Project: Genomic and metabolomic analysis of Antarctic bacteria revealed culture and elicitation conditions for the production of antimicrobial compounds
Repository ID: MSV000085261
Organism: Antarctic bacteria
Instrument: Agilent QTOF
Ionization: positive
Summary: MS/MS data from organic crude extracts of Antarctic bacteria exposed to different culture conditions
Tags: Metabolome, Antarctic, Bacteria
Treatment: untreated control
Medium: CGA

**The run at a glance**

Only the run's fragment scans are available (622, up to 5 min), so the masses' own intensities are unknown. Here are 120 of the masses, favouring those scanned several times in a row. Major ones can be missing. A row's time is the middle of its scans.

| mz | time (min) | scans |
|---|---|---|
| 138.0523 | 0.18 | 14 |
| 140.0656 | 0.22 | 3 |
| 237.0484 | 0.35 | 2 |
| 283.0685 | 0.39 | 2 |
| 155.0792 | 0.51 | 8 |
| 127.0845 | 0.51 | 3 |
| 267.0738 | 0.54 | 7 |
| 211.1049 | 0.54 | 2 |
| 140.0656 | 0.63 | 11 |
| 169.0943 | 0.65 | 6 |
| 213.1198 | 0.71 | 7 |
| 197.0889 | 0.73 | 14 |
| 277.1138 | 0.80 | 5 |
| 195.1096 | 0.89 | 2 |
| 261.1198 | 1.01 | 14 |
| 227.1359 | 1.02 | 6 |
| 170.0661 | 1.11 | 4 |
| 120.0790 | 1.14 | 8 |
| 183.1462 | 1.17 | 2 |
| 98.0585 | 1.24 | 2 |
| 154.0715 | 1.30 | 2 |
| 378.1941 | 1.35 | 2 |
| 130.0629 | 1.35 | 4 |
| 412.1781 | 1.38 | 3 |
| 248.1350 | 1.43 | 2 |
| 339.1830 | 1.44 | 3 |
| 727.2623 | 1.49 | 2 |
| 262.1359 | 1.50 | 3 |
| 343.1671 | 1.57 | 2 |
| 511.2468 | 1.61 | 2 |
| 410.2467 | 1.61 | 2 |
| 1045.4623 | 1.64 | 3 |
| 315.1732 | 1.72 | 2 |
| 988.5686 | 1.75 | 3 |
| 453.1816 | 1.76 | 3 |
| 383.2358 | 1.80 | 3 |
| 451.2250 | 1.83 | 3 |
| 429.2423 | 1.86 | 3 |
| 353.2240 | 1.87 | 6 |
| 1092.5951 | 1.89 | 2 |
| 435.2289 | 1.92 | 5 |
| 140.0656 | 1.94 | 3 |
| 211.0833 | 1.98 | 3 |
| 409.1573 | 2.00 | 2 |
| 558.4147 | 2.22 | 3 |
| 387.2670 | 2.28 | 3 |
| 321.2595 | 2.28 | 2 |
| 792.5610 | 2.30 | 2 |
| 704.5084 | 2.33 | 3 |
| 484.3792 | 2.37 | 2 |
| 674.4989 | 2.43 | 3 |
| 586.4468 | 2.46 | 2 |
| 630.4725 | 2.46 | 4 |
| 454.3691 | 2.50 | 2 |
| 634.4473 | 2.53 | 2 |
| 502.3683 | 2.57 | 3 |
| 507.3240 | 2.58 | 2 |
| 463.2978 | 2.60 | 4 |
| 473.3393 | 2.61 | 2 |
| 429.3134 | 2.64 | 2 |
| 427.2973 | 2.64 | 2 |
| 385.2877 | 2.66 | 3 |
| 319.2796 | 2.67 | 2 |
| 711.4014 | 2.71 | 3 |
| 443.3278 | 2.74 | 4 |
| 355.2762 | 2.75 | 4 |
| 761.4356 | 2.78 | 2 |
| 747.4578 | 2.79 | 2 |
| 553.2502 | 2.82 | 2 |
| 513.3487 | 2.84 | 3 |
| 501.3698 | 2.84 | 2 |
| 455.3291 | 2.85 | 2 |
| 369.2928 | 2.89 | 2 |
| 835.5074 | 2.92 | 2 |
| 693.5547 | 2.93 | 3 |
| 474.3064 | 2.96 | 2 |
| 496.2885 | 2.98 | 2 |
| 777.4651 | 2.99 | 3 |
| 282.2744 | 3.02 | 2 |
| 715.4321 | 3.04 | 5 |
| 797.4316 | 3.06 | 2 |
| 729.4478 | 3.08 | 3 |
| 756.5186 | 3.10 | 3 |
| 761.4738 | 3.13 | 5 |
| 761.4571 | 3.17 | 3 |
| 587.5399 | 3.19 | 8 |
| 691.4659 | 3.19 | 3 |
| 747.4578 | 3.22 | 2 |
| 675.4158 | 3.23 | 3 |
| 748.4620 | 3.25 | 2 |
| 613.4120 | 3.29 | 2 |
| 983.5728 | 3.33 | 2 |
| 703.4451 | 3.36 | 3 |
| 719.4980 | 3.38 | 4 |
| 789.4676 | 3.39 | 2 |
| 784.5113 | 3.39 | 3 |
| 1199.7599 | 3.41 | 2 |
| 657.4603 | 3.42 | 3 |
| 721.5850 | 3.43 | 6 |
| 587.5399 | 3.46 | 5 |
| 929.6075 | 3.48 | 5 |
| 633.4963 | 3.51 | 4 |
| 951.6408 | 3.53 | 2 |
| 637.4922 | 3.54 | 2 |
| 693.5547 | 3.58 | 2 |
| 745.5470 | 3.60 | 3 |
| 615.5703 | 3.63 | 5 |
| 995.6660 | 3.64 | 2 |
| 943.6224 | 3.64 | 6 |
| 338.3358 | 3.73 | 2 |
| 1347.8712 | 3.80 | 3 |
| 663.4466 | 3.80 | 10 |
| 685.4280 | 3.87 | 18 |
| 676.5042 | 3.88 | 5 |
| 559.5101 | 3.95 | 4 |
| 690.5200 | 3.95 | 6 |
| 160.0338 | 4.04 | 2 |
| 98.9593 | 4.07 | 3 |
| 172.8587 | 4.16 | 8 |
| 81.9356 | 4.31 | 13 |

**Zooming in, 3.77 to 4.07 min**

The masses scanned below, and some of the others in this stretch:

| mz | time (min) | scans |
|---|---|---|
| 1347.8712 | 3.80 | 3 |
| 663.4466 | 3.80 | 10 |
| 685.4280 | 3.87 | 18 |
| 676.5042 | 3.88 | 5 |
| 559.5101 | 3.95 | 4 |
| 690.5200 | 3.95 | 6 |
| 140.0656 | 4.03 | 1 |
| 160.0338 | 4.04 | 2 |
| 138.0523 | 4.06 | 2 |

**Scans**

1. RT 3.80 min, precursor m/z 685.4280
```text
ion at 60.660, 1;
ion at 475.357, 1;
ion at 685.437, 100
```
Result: Ion formula C42H63NaO4P+; adduct and structure open. Another ion of the same compound would help confirm this.

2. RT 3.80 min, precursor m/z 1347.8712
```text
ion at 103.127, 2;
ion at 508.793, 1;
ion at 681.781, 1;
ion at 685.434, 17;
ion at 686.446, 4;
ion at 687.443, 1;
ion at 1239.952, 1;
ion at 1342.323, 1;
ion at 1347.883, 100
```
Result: Ion formula C84H126NaO8P2+; adduct and structure open. Another ion of the same compound would help confirm this.

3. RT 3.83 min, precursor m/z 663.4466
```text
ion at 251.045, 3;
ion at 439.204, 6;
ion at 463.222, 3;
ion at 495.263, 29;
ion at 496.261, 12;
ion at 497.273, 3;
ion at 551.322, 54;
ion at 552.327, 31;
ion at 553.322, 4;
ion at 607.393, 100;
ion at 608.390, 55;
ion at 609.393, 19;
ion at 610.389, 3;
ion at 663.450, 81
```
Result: C42H64O4P+; most likely C42H63O4P as [M+H]+. No structure assigned. This scan alone may not settle the call. (p = 0.81).
Possible structures for C42H63O4P [M+H]+ (probability):
0.24 Tris(2,4-di-tert-butylphenyl)phosphate, CC(C)(C)c1ccc(OP(=O)(Oc2ccc(C(C)(C)C)cc2C(C)(C)C)Oc2ccc(C(C)(C)C)cc2C(C)(C)C)c(C(C)(C)C)c1
0.03 tris[3,5-di(butan-2-yl)phenyl] phosphate, CCC(C)c1cc(OP(=O)(Oc2cc(C(C)CC)cc(C(C)CC)c2)Oc2cc(C(C)CC)cc(C(C)CC)c2)cc(C(C)CC)c1
0.03 tris(2,6-ditert-butylphenyl) phosphate, CC(C)(C)c1cccc(C(C)(C)C)c1OP(=O)(Oc1c(C(C)(C)C)cccc1C(C)(C)C)Oc1c(C(C)(C)C)cccc1C(C)(C)C
0.70 something else
Peaks:
439.204: C26H32O4P+
495.263: C30H40O4P+
551.322: C34H48O4P+
607.393: C38H56O4P+ loss of C4H8
663.450: C42H64O4P+ (precursor)

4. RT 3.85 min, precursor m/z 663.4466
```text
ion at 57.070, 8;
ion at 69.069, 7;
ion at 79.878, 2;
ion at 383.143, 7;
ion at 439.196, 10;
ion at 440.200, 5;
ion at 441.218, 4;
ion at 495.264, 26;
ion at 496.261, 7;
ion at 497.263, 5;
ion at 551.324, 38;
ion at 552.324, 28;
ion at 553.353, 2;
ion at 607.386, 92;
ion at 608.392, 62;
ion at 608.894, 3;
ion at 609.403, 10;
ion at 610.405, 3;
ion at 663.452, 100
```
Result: [M+H]+ of C42H63O4P, probably Tris(2,4-di-tert-butylphenyl)phosphate, CC(C)(C)c1ccc(OP(=O)(Oc2ccc(C(C)(C)C)cc2C(C)(C)C)Oc2ccc(C(C)(C)C)cc2C(C)(C)C)c(C(C)(C)C)c1. (p = 0.87). Class: Organic phosphoric acids and derivatives.
Possible structures for C42H63O4P [M+H]+ (probability):
0.87 Tris(2,4-di-tert-butylphenyl)phosphate, CC(C)(C)c1ccc(OP(=O)(Oc2ccc(C(C)(C)C)cc2C(C)(C)C)Oc2ccc(C(C)(C)C)cc2C(C)(C)C)c(C(C)(C)C)c1
0.13 something else
Peaks:
57.070: C4H9+ (*C(C)(C)C)
69.069: C5H9+
495.264: C30H40O4P+
551.324: C34H48O4P+
607.386: C38H56O4P+ loss of C4H8
609.403: C38H58O4P+ loss of C4H6
663.452: C42H64O4P+ (precursor)

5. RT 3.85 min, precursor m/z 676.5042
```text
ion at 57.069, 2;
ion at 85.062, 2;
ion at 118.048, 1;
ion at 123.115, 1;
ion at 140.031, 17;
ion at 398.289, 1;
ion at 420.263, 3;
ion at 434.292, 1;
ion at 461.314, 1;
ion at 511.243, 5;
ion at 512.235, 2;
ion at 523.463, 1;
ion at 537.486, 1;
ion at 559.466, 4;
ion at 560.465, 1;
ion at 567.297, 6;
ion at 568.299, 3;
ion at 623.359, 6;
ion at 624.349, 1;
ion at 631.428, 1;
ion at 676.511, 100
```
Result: Fragments with one fitting formula: 118.048 C4H8NO3+, 57.069 C4H9+. No confident formula. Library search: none.

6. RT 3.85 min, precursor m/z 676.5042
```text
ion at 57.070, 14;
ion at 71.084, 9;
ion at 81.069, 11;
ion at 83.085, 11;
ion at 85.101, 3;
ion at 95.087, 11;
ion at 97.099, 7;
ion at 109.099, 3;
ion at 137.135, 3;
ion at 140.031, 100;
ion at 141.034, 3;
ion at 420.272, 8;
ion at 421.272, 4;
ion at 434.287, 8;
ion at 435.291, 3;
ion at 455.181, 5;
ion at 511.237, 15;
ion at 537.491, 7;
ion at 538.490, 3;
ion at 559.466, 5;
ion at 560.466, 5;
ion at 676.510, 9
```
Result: Fragments with one fitting formula: 95.087 C7H11+, 83.085 C6H11+, 71.084 C5H11+, 57.070 C4H9+. No confident formula. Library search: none.

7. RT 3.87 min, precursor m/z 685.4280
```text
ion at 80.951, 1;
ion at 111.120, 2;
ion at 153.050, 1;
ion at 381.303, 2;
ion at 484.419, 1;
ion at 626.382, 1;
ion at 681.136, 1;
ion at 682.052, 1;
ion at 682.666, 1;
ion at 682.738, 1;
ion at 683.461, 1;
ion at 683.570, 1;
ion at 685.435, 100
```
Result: Comes out with scan 4, and the two masses fit one molecule, C42H63O4P, as [M+H]+ there and [M+Na]+ here. That would make the ion C42H63NaO4P+.

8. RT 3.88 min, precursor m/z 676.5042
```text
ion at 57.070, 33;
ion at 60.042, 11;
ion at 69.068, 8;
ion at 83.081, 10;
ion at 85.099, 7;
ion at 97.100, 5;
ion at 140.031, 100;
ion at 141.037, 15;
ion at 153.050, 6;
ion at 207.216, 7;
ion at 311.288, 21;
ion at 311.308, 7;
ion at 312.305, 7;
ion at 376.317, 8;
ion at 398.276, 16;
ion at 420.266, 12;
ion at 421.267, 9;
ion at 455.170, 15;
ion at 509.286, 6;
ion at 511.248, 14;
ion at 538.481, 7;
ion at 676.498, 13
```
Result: Fragments with one fitting formula: 97.100 C7H13+, 85.099 C6H13+, 69.068 C5H9+, 57.070 C4H9+. No confident formula. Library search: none.

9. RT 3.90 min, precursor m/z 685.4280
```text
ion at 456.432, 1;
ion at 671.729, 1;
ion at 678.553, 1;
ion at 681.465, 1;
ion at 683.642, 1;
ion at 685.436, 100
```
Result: Elutes with scan 4, and the two masses fit one molecule, C42H63O4P, as [M+H]+ there and [M+Na]+ here. That would make the ion C42H63NaO4P+.

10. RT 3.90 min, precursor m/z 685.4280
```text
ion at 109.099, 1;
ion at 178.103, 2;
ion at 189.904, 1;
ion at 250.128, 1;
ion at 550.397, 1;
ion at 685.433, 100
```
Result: Comes out with scan 4, and the two masses fit one molecule, C42H63O4P, as [M+H]+ there and [M+Na]+ here. The ion is then C42H63NaO4P+.

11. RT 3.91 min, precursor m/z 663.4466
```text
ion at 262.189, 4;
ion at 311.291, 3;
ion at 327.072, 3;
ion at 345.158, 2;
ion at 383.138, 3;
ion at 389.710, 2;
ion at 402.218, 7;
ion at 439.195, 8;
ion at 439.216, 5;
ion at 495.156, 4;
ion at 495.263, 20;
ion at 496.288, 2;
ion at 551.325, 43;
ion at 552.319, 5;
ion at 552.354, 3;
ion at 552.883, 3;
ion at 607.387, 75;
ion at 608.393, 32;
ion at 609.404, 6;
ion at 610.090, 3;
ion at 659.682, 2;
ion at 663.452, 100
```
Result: [M+H]+ of C42H63O4P, probably Tris(2,4-di-tert-butylphenyl)phosphate, CC(C)(C)c1ccc(OP(=O)(Oc2ccc(C(C)(C)C)cc2C(C)(C)C)Oc2ccc(C(C)(C)C)cc2C(C)(C)C)c(C(C)(C)C)c1. (p = 0.85).
Possible structures for C42H63O4P [M+H]+ (probability):
0.85 Tris(2,4-di-tert-butylphenyl)phosphate, CC(C)(C)c1ccc(OP(=O)(Oc2ccc(C(C)(C)C)cc2C(C)(C)C)Oc2ccc(C(C)(C)C)cc2C(C)(C)C)c(C(C)(C)C)c1
0.15 something else
Peaks:
495.263: C30H40O4P+
551.325: C34H48O4P+
607.387: C38H56O4P+ loss of C4H8
609.404: C38H58O4P+ loss of C4H6
663.452: C42H64O4P+ (precursor)

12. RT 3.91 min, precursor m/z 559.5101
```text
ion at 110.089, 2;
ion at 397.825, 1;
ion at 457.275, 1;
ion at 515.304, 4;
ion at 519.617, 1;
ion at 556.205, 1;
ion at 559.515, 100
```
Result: Ion formula C34H68N2NaO2+; adduct and structure open. Another ion of the same compound would help confirm this.

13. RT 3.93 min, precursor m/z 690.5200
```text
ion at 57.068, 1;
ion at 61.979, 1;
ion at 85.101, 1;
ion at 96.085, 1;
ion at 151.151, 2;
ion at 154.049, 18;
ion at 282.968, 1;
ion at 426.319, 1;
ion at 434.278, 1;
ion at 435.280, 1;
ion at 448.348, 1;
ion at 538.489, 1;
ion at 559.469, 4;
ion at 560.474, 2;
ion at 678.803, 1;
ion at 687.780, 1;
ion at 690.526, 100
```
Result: Fragments with one fitting formula: 85.101 C6H13+. Formula candidates: C41H73NO5P+ 0.10. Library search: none.

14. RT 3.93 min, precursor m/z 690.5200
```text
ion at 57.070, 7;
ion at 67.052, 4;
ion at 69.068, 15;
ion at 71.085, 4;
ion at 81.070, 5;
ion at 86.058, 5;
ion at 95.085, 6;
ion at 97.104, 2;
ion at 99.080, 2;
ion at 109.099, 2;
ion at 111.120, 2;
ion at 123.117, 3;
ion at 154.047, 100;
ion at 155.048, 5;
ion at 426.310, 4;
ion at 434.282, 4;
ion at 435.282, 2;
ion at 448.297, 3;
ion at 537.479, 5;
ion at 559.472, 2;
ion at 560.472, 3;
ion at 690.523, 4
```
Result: Fragments with one fitting formula: 86.058 C4H8NO+, 69.068 C5H9+, 57.070 C4H9+. No confident formula. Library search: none.

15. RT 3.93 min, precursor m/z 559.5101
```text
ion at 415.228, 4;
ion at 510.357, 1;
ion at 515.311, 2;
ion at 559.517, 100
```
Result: Ion formula C34H68N2NaO2+; adduct and structure open. Another ion of the same compound would help confirm this.

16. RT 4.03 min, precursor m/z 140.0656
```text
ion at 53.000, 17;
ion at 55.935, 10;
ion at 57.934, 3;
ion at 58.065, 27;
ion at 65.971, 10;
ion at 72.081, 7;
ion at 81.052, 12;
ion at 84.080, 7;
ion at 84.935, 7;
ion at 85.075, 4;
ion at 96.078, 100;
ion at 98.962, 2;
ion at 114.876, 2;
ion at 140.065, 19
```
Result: Reads as inorganic or metal-containing ion. This scan alone may not settle the call. (p = 0.63)

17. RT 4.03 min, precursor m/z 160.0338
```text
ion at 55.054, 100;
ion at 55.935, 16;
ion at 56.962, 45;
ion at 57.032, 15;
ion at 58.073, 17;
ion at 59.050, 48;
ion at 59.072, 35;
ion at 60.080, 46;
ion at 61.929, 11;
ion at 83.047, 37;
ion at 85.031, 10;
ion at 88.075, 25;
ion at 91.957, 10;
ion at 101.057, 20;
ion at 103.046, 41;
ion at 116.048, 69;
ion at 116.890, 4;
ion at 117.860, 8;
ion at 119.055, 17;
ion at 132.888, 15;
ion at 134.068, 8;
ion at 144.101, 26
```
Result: Fragments with one fitting formula: 57.032 C3H5O+. No confident formula. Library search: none.

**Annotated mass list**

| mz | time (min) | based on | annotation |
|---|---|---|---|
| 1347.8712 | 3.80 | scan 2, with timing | probably [2M+Na]+ of the molecule that gives 663.4466 (likely Tris(2,4-di-tert-butylphenyl)phosphate), usually a lab contaminant |
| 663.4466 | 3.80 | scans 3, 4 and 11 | likely Tris(2,4-di-tert-butylphenyl)phosphate, C42H63O4P [M+H]+, usually a lab contaminant |
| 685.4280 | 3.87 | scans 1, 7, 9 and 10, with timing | probably [M+Na]+ of the molecule that gives 663.4466 (likely Tris(2,4-di-tert-butylphenyl)phosphate), usually a lab contaminant |
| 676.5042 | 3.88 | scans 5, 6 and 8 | unknown |
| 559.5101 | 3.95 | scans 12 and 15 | probably C34H68N2NaO2+ |
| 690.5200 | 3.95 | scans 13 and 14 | unknown |
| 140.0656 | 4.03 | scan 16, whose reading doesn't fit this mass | unknown |
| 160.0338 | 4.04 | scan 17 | unknown |
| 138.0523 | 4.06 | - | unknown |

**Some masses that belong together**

- At 3.80 min, 3 masses probably come from one molecule, likely Tris(2,4-di-tert-butylphenyl)phosphate (C42H63O4P), usually a lab contaminant: 663.4466 [M+H]+, 685.4280 [M+Na]+ and 1347.8712 [2M+Na]+.